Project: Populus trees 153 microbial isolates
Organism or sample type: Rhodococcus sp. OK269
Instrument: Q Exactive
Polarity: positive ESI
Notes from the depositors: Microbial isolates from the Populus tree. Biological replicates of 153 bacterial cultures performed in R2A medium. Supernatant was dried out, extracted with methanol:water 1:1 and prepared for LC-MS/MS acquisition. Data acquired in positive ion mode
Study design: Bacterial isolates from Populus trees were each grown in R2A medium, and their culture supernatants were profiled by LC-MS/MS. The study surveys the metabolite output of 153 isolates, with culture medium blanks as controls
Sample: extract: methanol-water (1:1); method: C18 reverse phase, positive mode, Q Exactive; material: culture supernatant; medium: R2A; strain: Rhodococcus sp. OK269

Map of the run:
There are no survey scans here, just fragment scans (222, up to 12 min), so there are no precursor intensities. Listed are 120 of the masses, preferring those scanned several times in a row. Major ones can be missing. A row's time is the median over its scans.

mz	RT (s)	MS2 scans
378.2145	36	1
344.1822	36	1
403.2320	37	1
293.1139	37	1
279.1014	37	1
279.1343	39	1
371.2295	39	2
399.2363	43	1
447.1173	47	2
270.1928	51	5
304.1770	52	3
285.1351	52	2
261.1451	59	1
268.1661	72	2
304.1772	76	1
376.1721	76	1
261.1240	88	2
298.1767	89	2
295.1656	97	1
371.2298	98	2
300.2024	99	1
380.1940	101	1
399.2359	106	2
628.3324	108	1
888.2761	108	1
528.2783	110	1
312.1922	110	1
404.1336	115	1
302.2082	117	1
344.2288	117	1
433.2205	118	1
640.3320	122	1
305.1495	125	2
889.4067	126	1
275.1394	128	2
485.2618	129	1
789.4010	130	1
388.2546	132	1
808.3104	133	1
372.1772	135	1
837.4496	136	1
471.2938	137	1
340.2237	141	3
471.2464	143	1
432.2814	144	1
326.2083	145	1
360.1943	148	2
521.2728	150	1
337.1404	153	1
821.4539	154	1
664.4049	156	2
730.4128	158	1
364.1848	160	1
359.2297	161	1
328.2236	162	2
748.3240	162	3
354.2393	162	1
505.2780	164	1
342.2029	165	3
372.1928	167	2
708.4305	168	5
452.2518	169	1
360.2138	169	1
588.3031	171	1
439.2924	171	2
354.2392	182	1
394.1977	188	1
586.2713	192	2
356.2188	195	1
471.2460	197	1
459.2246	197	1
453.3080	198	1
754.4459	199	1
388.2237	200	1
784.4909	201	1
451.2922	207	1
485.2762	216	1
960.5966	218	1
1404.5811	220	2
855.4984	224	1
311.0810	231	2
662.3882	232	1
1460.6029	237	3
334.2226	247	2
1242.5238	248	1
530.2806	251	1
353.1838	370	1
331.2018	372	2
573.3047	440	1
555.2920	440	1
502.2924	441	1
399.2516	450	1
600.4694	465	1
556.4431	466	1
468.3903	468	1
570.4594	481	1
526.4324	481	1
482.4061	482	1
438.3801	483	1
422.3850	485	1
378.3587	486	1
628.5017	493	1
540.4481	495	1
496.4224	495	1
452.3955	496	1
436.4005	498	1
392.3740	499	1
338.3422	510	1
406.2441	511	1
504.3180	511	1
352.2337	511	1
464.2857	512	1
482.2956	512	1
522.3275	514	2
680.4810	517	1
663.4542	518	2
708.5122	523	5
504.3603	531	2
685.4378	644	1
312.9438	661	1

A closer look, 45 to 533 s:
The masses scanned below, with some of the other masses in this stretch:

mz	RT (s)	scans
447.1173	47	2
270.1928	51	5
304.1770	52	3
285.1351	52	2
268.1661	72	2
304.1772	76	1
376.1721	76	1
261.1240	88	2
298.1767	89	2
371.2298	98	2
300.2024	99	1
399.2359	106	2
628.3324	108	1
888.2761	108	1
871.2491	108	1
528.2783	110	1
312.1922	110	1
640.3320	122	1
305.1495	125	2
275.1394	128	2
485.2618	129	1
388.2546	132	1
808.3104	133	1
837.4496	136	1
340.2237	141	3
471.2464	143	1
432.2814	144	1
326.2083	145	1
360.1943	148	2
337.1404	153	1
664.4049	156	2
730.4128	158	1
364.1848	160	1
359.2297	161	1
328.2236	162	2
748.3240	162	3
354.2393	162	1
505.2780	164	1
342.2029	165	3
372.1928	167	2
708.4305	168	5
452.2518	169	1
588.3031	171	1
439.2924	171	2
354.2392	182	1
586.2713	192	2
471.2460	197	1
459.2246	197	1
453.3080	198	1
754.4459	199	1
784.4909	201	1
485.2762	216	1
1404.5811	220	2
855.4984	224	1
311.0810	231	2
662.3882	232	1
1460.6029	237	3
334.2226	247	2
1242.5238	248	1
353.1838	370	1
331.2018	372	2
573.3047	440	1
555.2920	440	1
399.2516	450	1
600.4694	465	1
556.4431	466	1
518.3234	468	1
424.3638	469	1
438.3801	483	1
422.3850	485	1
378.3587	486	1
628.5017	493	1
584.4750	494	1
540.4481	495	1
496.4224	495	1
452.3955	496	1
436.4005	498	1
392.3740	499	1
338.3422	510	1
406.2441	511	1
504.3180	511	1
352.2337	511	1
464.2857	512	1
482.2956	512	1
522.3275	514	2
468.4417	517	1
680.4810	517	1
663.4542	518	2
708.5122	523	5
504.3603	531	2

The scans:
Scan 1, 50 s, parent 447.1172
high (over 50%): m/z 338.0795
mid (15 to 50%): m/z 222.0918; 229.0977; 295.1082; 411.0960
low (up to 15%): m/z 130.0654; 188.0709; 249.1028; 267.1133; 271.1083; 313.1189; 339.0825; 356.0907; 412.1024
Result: Neutral losses: 2 H2O to 411.0960. By mass alone: 130.0654 C9H8N+. Candidate ion formulas, none certain: C18H24ClN2O9+, score 0.23. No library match.

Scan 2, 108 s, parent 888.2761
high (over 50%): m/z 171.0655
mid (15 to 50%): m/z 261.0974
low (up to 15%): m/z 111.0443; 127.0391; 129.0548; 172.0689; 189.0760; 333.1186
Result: Likely formula C38H46O23 ([M+NH4]+, ion C38H50NO23+). Likely class: Flavonoids.
Peak assignments: 261.0974 C11H17O7+; 189.0760 C8H13O5+; 171.0655 C8H11O4+; 129.0548 C6H9O3+; 127.0391 C6H7O3+; 111.0443 C6H7O2+

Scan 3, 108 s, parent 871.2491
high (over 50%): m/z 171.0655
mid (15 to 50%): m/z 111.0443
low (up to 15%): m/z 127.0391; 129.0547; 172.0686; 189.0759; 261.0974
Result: Appears at about the same time as scan 2, and together they fit one molecule, C38H46O23, as [M+NH4]+ there and [M+H]+ here. That would make the ion C38H47O23+.
Peak assignments: 261.0974 C11H17O7+; 189.0759 C8H13O5+; 171.0655 C8H11O4+; 129.0547 C6H9O3+; 127.0391 C6H7O3+; 111.0443 C6H7O2+

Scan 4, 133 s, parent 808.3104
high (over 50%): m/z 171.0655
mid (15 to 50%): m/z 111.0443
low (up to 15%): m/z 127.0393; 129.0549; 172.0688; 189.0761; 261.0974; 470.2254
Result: By mass alone: 171.0655 C8H11O4+, 129.0549 C6H9O3+, 127.0393 C6H7O3+, 111.0443 C6H7O2+. No formula scored well. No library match.

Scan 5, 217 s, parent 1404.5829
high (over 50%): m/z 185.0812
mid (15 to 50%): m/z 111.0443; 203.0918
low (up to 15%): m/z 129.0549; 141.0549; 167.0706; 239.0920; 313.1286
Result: By mass alone: 141.0549 C7H9O3+, 129.0549 C6H9O3+, 111.0443 C6H7O2+. No formula scored well. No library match.

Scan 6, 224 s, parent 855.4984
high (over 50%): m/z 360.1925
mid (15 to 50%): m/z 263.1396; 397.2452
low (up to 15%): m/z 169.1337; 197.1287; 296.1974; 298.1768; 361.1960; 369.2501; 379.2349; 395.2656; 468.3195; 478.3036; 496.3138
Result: [M+H]+ of C43H66N8O10; a weak lead is CC(C)C(NC(=O)C(NC(=O)C1CCCN1C(=O)C(N)C(C)O)C(C)C)C(=O)NC(C(=O)N1CCCC1C(=O)N1CCCC1C(=O)NC(Cc1ccccc1)C(=O)O)C(C)C or something close to it. Likely class: Polypeptides.
Peak assignments: 478.3036 C24H40N5O5+; 468.3195 C23H42N5O5+; 296.1974 C15H26N3O3+; 263.1396 C14H19N2O3+; 197.1287 C10H17N2O2+; 169.1337 C9H17N2O+

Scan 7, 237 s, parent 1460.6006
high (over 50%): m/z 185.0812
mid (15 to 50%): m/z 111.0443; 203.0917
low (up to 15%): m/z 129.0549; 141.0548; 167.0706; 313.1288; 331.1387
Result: By mass alone: 141.0548 C7H9O3+, 129.0549 C6H9O3+, 111.0443 C6H7O2+. No formula scored well. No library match.

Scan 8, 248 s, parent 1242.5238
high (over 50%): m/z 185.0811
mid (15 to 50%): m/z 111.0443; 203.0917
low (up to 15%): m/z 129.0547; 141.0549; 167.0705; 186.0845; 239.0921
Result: By mass alone: 141.0549 C7H9O3+, 129.0547 C6H9O3+, 111.0443 C6H7O2+. No formula scored well. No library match.

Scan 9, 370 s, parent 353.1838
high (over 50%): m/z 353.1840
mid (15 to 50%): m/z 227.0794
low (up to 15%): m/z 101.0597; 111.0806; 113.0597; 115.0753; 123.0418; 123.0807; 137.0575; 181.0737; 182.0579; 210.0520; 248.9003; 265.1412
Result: [M+Na]+ of C19H26N2O3; probably Trp-C8:0, CCCCCCCC(=O)NC(Cc1c[nH]c2ccccc12)C(=O)O or a near isomer. Likely class: Carboxylic acids and derivatives.
Structure candidates for C19H26N2O3 [M+Na]+, most likely first: Trp-C8:0, CCCCCCCC(=O)NC(Cc1c[nH]c2ccccc12)C(=O)O 39%; 3-(1H-indol-3-yl)-2-(2-propylpentanoylamino)propanoic acid, CCCC(CCC)C(=O)NC(Cc1c[nH]c2ccccc12)C(=O)O 4%; other 57%
Peak assignments: 353.1840 C19H26N2NaO3+ precursor; 227.0794 C11H12N2NaO2+; 210.0520 C11H9NNaO2+; 182.0579 C10H9NNaO+; 181.0737 C10H10N2Na+; 137.0575 C6H10NaO2+; 123.0807 C8H11O+; 123.0418 C5H8NaO2+; 115.0753 C6H11O2+; 113.0597 C6H9O2+; 111.0806 C7H11O+; 101.0597 C5H9O2+

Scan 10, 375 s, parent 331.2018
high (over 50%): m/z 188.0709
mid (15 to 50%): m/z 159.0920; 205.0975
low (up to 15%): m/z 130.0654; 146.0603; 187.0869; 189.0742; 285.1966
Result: Comes out with scan 9, and the two masses fit one molecule, C19H26N2O3, as [M+Na]+ there and [M+H]+ here. Level 2: Trp-C8:0 | C19H26N2O3 | [M+H]+ | CCCCCCCC(=O)NC(Cc1c[nH]c2ccccc12)C(=O)O.
Peak assignments: 285.1966 C18H25N2O+ loss of CH2O2; 205.0975 C11H13N2O2+; 188.0709 C11H10NO2+; 187.0869 C11H11N2O+; 159.0920 C10H11N2+ tryptophan immonium; 146.0603 C9H8NO+; 130.0654 C9H8N+ indolylmethyl (quinolinium)

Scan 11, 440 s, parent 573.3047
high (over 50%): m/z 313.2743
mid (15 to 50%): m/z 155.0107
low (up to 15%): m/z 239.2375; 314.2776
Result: Likely the lipid LPI 16:0 (C25H49O12P, [M+H]+).
Peak assignments: 313.2743 C19H37O3+; 155.0107 C3H8O5P+

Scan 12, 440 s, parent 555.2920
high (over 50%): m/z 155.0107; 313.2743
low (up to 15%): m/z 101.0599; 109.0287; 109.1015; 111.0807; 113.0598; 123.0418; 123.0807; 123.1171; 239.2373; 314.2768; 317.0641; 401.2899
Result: Ion formula probably C25H48O11P+. Another ion of the same compound would help confirm this.
Peak assignments: 401.2899 C22H41O6+; 317.0641 C9H18O10P+; 313.2743 C19H37O3+; 239.2373 C16H31O+; 155.0107 C3H8O5P+; 123.1171 C9H15+; 123.0807 C8H11O+; 109.1015 C8H13+; 101.0599 C5H9O2+

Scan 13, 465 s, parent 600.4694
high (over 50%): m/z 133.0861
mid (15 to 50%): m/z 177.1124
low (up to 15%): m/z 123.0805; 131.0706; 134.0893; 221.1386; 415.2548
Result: [M+NH4]+ of C30H62O10; probably Polidocanol, CCCCCCCCCCCCOCCOCCOCCOCCOCCOCCOCCOCCOCCO or a near isomer. Likely class: Organooxygen compounds.
Peak assignments: 415.2548 C18H39O10+; 177.1124 C8H17O4+; 133.0861 C6H13O3+; 131.0706 C6H11O3+

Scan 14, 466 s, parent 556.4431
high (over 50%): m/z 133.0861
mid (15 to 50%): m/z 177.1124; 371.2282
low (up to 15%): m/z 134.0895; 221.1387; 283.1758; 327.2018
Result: [M+NH4]+ of C28H58O9; a weak lead is Octaethylene glycol monododecyl ether, CCCCCCCCCCCCOCCOCCOCCOCCOCCOCCOCCOCCO or something close to it. Likely class: Organooxygen compounds.
Peak assignments: 371.2282 C16H35O9+; 327.2018 C14H31O8+; 283.1758 C12H27O7+; 177.1124 C8H17O4+; 133.0861 C6H13O3+

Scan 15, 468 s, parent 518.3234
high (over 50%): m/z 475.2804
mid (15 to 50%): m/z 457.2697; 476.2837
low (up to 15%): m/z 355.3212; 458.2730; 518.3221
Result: A weak lead: LPE 19:0, C24H50NO7P, [M+Na]+.
Peak assignments: 518.3221 C24H50NNaO7P+ precursor; 475.2804 C22H45NaO7P+ loss of C2H5N; 457.2697 C22H43NaO6P+ loss of C2H7NO; 355.3212 C22H43O3+

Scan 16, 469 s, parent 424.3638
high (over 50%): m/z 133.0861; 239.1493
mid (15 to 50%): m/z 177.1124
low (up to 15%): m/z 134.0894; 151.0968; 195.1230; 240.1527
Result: [M+NH4]+ of C22H46O6; probably Laureth-5, CCCCCCCCCCCCOCCOCCOCCOCCOCCO or a near isomer. Likely class: Organooxygen compounds.
Structure candidates for C22H46O6 [M+NH4]+, most likely first: Laureth-5, CCCCCCCCCCCCOCCOCCOCCOCCOCCO 44%; CCCCCCCCCCC(C)OCCOCCOCCOCCOCCO 17%; CCCCCCCCCC(CC)OCCOCCOCCOCCOCCO 4%; CCCCCCCC(CCCC)OCCOCCOCCOCCOCCO 3%; other 32%
Peak assignments: 239.1493 C10H23O6+; 195.1230 C8H19O5+; 151.0968 C6H15O4+

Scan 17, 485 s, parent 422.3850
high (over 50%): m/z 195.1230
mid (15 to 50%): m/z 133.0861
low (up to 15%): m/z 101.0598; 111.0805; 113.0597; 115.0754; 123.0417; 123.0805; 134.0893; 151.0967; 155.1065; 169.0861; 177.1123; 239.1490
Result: Likely formula C23H48O5 ([M+NH4]+, ion C23H52NO5+).
Structure candidates for C23H48O5 [M+NH4]+, most likely first: 2-[2-[2-(2-pentadecoxyethoxy)ethoxy]ethoxy]ethanol, CCCCCCCCCCCCCCCOCCOCCOCCOCCO 48%; other 52%
Peak assignments: 195.1230 C8H19O5+; 151.0967 C6H15O4+; 123.0805 C8H11O+; 115.0754 C6H11O2+; 113.0597 C6H9O2+; 111.0805 C7H11O+

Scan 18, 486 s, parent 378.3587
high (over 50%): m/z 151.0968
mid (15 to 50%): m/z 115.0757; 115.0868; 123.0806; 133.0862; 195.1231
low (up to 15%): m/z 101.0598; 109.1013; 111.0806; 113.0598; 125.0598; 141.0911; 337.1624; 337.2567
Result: [M+NH4]+ of C21H44O4; a weak lead is 2-[2-(2-pentadecoxyethoxy)ethoxy]ethanol, CCCCCCCCCCCCCCCOCCOCCOCCO or something close to it.
Peak assignments: 151.0968 C6H15O4+; 141.0911 C8H13O2+; 123.0806 C8H11O+; 115.0757 C6H11O2+; 113.0598 C6H9O2+; 111.0806 C7H11O+; 109.1013 C8H13+; 101.0598 C5H9O2+

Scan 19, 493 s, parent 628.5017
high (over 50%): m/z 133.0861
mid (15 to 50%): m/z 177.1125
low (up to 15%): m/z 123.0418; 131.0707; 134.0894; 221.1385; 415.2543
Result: [M+NH4]+ of C32H66O10; a weak lead is CCCCCCCCCCCCCCOCCOCCOCCOCCOCCOCCOCCOCCOCCO or something close to it. Likely class: Organooxygen compounds.
Peak assignments: 415.2543 C18H39O10+; 221.1385 C10H21O5+; 177.1125 C8H17O4+; 133.0861 C6H13O3+

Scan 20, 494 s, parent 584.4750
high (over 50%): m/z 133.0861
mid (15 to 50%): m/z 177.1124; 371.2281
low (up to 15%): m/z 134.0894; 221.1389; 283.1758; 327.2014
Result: Ion formula probably C30H66NO9+. Likely class: Organooxygen compounds.
Structure candidates for C30H62O9 [M+NH4]+, most likely first: CCCCCCCCCCCCCCOCCOCCOCCOCCOCCOCCOCCOCCO 47%; other 53%
Peak assignments: 371.2281 C16H35O9+; 283.1758 C12H27O7+; 221.1389 C10H21O5+; 177.1124 C8H17O4+; 133.0861 C6H13O3+

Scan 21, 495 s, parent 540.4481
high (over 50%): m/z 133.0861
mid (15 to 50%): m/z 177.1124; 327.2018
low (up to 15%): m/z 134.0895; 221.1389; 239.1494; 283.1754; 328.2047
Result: [M+NH4]+ of C28H58O8; a weak lead is CCCCCCCCCCCCCCOCCOCCOCCOCCOCCOCCOCCO or something close to it. Likely class: Organooxygen compounds.
Peak assignments: 327.2018 C14H31O8+; 283.1754 C12H27O7+; 239.1494 C10H23O6+

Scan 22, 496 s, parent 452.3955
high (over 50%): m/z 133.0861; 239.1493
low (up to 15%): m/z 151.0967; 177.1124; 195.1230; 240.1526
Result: Likely formula C24H50O6 ([M+NH4]+, ion C24H54NO6+). Likely class: Organooxygen compounds.
Peak assignments: 239.1493 C10H23O6+; 195.1230 C8H19O5+; 151.0967 C6H15O4+

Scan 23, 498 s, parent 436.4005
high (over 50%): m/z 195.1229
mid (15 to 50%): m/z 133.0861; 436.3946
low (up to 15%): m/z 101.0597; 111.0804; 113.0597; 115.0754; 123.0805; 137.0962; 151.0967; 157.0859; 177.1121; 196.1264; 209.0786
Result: [M+NH4]+ of C24H50O5; a weak lead is 2-[2-[2-(2-hexadecoxyethoxy)ethoxy]ethoxy]ethanol, CCCCCCCCCCCCCCCCOCCOCCOCCOCCO or something close to it. Likely class: Organooxygen compounds.
Peak assignments: 195.1229 C8H19O5+; 157.0859 C8H13O3+; 151.0967 C6H15O4+; 137.0962 C9H13O+; 123.0805 C8H11O+; 115.0754 C6H11O2+; 113.0597 C6H9O2+; 111.0804 C7H11O+; 101.0597 C5H9O2+

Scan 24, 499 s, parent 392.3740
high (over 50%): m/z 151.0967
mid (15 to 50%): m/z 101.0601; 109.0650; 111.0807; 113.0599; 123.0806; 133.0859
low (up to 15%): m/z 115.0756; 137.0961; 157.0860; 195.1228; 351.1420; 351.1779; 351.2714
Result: Ion formula probably C22H50NO4+.
Structure candidates for C22H46O4 [M+NH4]+, most likely first: 2-[2-(2-hexadecoxyethoxy)ethoxy]ethanol, CCCCCCCCCCCCCCCCOCCOCCOCCO 32%; other 68%
Peak assignments: 151.0967 C6H15O4+; 137.0961 C9H13O+; 123.0806 C8H11O+; 115.0756 C6H11O2+; 113.0599 C6H9O2+; 111.0807 C7H11O+; 109.0650 C7H9O+; 101.0601 C5H9O2+

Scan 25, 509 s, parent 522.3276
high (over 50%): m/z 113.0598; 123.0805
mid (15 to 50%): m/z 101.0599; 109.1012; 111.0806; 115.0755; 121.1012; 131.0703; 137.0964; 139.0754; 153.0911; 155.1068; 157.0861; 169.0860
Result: Ion formula probably C25H48NO10+.
Peak assignments: 169.0860 C9H13O3+; 157.0861 C8H13O3+; 155.1068 C9H15O2+; 153.0911 C9H13O2+; 139.0754 C8H11O2+; 137.0964 C9H13O+; 131.0703 C6H11O3+; 123.0805 C8H11O+; 121.1012 C9H13+; 115.0755 C6H11O2+; 113.0598 C6H9O2+; 111.0806 C7H11O+; 109.1012 C8H13+; 101.0599 C5H9O2+

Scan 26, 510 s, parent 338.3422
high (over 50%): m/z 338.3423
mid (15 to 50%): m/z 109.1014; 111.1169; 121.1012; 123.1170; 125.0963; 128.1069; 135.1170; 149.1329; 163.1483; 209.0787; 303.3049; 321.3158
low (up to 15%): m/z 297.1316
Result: A weak lead: FA 22:1 amide, C22H43NO, [M+H]+.
Peak assignments: 338.3423 C22H44NO+ precursor; 321.3158 C22H41O+ loss of NH3; 303.3049 C22H39+ loss of H2O + NH3; 163.1483 C12H19+; 149.1329 C11H17+; 135.1170 C10H15+; 128.1069 C7H14NO+; 125.0963 C8H13O+; 123.1170 C9H15+; 121.1012 C9H13+; 111.1169 C8H15+; 109.1014 C8H13+

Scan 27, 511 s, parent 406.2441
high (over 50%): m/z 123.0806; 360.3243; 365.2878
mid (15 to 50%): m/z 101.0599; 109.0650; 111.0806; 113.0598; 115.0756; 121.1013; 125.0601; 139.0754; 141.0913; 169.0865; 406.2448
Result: By mass alone: 169.0865 C9H13O3+, 141.0913 C8H13O2+, 125.0601 C7H9O2+, 123.0806 C8H11O+, 121.1013 C9H13+, 115.0756 C6H11O2+, 113.0598 C6H9O2+, 111.0806 C7H11O+, 109.0650 C7H9O+, 101.0599 C5H9O2+. No formula scored well. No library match.

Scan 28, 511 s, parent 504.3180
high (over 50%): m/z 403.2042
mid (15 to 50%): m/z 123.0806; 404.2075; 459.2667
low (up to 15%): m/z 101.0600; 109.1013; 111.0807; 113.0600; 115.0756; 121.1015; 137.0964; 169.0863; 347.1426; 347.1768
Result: By mass alone: 169.0863 C9H13O3+, 137.0964 C9H13O+, 123.0806 C8H11O+, 121.1015 C9H13+, 115.0756 C6H11O2+, 113.0600 C6H9O2+, 111.0807 C7H11O+, 109.1013 C8H13+, 101.0600 C5H9O2+. No formula scored well. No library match.

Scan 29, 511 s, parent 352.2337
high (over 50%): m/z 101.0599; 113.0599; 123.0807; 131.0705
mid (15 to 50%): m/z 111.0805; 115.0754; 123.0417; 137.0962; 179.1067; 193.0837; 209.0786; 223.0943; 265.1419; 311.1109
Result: By mass alone: 137.0962 C9H13O+, 131.0705 C6H11O3+, 123.0807 C8H11O+, 115.0754 C6H11O2+, 113.0599 C6H9O2+, 111.0805 C7H11O+, 101.0599 C5H9O2+. Candidate ion formulas, none certain: C16H34NO7+, score 0.13. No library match.

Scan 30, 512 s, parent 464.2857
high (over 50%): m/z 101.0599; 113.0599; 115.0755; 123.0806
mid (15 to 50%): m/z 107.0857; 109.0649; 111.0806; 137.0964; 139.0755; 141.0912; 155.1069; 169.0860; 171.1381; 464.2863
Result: Likely formula C22H38O9 ([M+NH4]+, ion C22H42NO9+).
Peak assignments: 464.2863 C22H42NO9+ precursor; 171.1381 C10H19O2+; 169.0860 C9H13O3+; 155.1069 C9H15O2+; 141.0912 C8H13O2+; 139.0755 C8H11O2+; 137.0964 C9H13O+; 123.0806 C8H11O+; 115.0755 C6H11O2+; 113.0599 C6H9O2+; 111.0806 C7H11O+; 109.0649 C7H9O+; 107.0857 C8H11+; 101.0599 C5H9O2+

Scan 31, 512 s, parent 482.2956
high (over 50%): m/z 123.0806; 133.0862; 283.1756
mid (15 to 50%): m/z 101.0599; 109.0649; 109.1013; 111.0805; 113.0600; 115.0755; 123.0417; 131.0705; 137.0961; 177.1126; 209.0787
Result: Ion formula probably C22H44NO10+. Another ion of the same compound would help confirm this.
Peak assignments: 283.1756 C12H27O7+; 177.1126 C8H17O4+; 137.0961 C9H13O+; 133.0862 C6H13O3+; 131.0705 C6H11O3+; 123.0806 C8H11O+; 115.0755 C6H11O2+; 113.0600 C6H9O2+; 111.0805 C7H11O+; 109.1013 C8H13+; 109.0649 C7H9O+; 101.0599 C5H9O2+

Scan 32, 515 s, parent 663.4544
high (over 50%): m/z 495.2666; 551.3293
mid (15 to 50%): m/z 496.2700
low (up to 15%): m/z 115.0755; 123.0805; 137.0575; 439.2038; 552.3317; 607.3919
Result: Likely Tris(2,4-di-tert-butylphenyl)phosphate, CC(C)(C)c1ccc(OP(=O)(Oc2ccc(C(C)(C)C)cc2C(C)(C)C)Oc2ccc(C(C)(C)C)cc2C(C)(C)C)c(C(C)(C)C)c1 (C42H63O4P, [M+H]+). Likely class: Organic phosphoric acids and derivatives.
Structure candidates for C42H63O4P [M+H]+, most likely first: Tris(2,4-di-tert-butylphenyl)phosphate, CC(C)(C)c1ccc(OP(=O)(Oc2ccc(C(C)(C)C)cc2C(C)(C)C)Oc2ccc(C(C)(C)C)cc2C(C)(C)C)c(C(C)(C)C)c1 82%; other 18%
Peak assignments: 607.3919 C38H56O4P+ loss of C4H8; 551.3293 C34H48O4P+; 495.2666 C30H40O4P+; 439.2038 C26H32O4P+; 123.0805 C8H11O+

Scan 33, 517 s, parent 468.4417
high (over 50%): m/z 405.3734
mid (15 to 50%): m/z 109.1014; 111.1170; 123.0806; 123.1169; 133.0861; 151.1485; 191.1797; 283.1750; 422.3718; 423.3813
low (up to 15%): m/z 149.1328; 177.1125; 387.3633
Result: Likely formula C29H54O3 ([M+NH4]+, ion C29H58NO3+).
Peak assignments: 405.3734 C27H49O2+; 387.3633 C27H47O+; 191.1797 C14H23+; 151.1485 C11H19+; 149.1328 C11H17+; 123.1169 C9H15+; 123.0806 C8H11O+; 111.1170 C8H15+; 109.1014 C8H13+

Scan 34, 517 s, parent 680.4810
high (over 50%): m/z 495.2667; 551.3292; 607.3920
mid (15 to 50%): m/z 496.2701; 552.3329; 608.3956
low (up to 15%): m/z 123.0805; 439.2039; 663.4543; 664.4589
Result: Elutes with scan 32, and the two masses fit one molecule, C42H63O4P, as [M+H]+ there and [M+NH4]+ here. Likely Tris(2,4-di-tert-butylphenyl)phosphate, CC(C)(C)c1ccc(OP(=O)(Oc2ccc(C(C)(C)C)cc2C(C)(C)C)Oc2ccc(C(C)(C)C)cc2C(C)(C)C)c(C(C)(C)C)c1 (C42H63O4P, [M+NH4]+). Likely class: Organic phosphoric acids and derivatives.
Structure candidates for C42H63O4P [M+NH4]+, most likely first: Tris(2,4-di-tert-butylphenyl)phosphate, CC(C)(C)c1ccc(OP(=O)(Oc2ccc(C(C)(C)C)cc2C(C)(C)C)Oc2ccc(C(C)(C)C)cc2C(C)(C)C)c(C(C)(C)C)c1 80%; other 20%
Peak assignments: 663.4543 C42H64O4P+ loss of NH3; 607.3920 C38H56O4P+ loss of C4H11N; 551.3292 C34H48O4P+; 495.2667 C30H40O4P+; 439.2039 C26H32O4P+

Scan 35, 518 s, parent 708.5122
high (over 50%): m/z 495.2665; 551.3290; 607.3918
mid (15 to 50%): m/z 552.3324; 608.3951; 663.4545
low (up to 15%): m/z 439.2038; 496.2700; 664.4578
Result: Neutral losses: C2H7N to 663.4545. Candidate ion formulas, none certain: C44H71NO4P+, score 0.11. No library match.

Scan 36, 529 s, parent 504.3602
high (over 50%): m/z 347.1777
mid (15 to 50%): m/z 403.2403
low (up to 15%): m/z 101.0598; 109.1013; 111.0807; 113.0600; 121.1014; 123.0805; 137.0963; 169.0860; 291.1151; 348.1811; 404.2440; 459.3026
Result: Neutral losses: C2H7N to 459.3026. By mass alone: 123.0805 C8H11O+, 121.1014 C9H13+, 113.0600 C6H9O2+, 111.0807 C7H11O+. Candidate ion formulas, none certain: C30H51NO3P+, score 0.19. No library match.

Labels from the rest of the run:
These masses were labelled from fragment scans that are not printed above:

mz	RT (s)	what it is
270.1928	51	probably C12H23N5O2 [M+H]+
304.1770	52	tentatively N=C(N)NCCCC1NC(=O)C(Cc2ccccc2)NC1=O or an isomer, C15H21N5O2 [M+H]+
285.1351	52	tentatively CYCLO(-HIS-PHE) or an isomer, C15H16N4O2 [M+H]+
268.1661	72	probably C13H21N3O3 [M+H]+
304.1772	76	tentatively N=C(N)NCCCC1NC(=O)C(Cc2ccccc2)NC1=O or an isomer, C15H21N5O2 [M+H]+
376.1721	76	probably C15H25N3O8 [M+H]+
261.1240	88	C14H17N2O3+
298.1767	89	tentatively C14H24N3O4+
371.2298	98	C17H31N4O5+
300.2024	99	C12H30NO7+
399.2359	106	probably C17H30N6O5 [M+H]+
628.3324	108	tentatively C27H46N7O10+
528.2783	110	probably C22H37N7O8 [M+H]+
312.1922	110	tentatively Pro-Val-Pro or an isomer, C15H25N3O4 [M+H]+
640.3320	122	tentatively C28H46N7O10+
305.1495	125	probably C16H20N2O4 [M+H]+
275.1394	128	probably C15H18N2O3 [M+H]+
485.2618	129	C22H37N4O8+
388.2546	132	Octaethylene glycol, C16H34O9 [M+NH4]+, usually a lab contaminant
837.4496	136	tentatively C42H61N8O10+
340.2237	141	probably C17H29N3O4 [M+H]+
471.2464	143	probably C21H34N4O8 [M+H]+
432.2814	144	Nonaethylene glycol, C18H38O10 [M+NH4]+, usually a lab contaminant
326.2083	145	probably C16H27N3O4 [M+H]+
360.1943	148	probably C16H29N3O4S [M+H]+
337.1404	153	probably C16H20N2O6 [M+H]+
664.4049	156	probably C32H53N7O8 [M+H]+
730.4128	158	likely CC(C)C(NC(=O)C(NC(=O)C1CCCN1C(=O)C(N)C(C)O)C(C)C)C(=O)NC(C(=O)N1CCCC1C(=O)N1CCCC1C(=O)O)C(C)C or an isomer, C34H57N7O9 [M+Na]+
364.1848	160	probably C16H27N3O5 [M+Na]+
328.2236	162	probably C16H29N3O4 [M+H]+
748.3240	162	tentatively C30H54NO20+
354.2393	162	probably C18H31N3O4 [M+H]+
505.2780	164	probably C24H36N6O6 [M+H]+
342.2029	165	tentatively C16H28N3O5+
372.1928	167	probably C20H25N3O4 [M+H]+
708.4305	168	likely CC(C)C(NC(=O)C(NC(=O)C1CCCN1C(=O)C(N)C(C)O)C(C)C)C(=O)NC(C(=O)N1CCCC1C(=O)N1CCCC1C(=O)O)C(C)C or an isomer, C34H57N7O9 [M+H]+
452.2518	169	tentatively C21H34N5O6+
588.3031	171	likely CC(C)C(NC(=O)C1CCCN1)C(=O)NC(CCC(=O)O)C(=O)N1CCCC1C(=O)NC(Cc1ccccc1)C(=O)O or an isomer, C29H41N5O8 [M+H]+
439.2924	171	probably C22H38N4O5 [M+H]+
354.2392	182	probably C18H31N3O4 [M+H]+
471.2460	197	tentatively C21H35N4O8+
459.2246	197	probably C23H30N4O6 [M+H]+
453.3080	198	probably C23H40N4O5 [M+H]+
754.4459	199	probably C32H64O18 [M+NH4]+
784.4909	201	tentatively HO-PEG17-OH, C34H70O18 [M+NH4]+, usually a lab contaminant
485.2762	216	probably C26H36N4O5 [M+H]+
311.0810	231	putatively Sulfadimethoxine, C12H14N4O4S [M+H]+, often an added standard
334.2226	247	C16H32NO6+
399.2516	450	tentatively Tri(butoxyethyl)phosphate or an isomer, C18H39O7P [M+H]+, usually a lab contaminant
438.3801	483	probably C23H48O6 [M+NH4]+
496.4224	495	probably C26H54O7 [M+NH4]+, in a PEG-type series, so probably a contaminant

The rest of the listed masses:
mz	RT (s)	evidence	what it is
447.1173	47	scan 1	unassigned
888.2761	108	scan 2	probably C38H46O23 [M+NH4]+
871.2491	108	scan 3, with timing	probably [M+H]+ of the molecule that gives 888.2761 (C38H46O23)
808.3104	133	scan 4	unassigned
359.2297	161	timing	probably [M+NH4]+ of the molecule that gives 364.1848 (C16H27N3O5)
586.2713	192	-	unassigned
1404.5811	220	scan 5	unassigned
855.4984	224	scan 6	tentatively CC(C)C(NC(=O)C(NC(=O)C1CCCN1C(=O)C(N)C(C)O)C(C)C)C(=O)NC(C(=O)N1CCCC1C(=O)N1CCCC1C(=O)NC(Cc1ccccc1)C(=O)O)C(C)C or an isomer, C43H66N8O10 [M+H]+
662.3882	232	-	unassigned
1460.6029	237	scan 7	unassigned
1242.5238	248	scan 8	unassigned
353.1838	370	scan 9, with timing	probably [M+Na]+ of the molecule that gives 331.2018 (putatively Trp-C8:0)
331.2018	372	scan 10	putatively Trp-C8:0, C19H26N2O3 [M+H]+
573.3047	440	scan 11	likely LPI 16:0, C25H49O12P [M+H]+
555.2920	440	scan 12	tentatively C25H48O11P+
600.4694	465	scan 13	likely Polidocanol or an isomer, C30H62O10 [M+NH4]+, usually a lab contaminant
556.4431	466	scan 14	tentatively Octaethylene glycol monododecyl ether or an isomer, C28H58O9 [M+NH4]+, usually a lab contaminant
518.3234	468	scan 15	tentatively LPE 19:0, C24H50NO7P [M+Na]+
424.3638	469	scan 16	likely Laureth-5 or an isomer, C22H46O6 [M+NH4]+, usually a lab contaminant
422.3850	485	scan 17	probably C23H48O5 [M+NH4]+
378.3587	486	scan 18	tentatively 2-[2-(2-pentadecoxyethoxy)ethoxy]ethanol or an isomer, C21H44O4 [M+NH4]+, usually a lab contaminant
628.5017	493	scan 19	tentatively CCCCCCCCCCCCCCOCCOCCOCCOCCOCCOCCOCCOCCOCCO or an isomer, C32H66O10 [M+NH4]+, usually a lab contaminant
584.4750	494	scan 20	tentatively C30H66NO9+, in a PEG-type series, so probably a contaminant
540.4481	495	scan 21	tentatively CCCCCCCCCCCCCCOCCOCCOCCOCCOCCOCCOCCO or an isomer, C28H58O8 [M+NH4]+, usually a lab contaminant
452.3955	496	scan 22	probably C24H50O6 [M+NH4]+, in a PEG-type series, so probably a contaminant
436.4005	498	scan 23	tentatively 2-[2-[2-(2-hexadecoxyethoxy)ethoxy]ethoxy]ethanol or an isomer, C24H50O5 [M+NH4]+, usually a lab contaminant
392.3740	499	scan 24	tentatively C22H50NO4+
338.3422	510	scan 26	tentatively FA 22:1 amide, C22H43NO [M+H]+, usually a lab contaminant
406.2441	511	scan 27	unassigned
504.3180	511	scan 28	unassigned
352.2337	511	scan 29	unassigned
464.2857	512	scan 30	probably C22H38O9 [M+NH4]+
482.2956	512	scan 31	tentatively C22H44NO10+
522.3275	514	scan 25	tentatively C25H48NO10+
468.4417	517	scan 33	probably C29H54O3 [M+NH4]+
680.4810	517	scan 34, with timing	probably [M+NH4]+ of the molecule that gives 663.4542 (likely Tris(2,4-di-tert-butylphenyl)phosphate), usually a lab contaminant
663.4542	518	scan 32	likely Tris(2,4-di-tert-butylphenyl)phosphate, C42H63O4P [M+H]+, usually a lab contaminant
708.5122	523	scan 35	unassigned
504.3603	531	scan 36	unassigned

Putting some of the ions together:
- At 108 s, 2 masses probably come from one molecule, C38H46O23: 888.2761 [M+NH4]+ and 871.2491 [M+H]+.
- At 160 s, 2 masses probably come from one molecule, C16H27N3O5: 364.1848 [M+Na]+ and 359.2297 [M+NH4]+.
- At 372 s, 2 masses probably come from one molecule, putatively Trp-C8:0 (C19H26N2O3): 331.2018 [M+H]+ and 353.1838 [M+Na]+.
- At 518 s, 2 masses probably come from one molecule, likely Tris(2,4-di-tert-butylphenyl)phosphate (C42H63O4P), usually a lab contaminant: 663.4542 [M+H]+ and 680.4810 [M+NH4]+.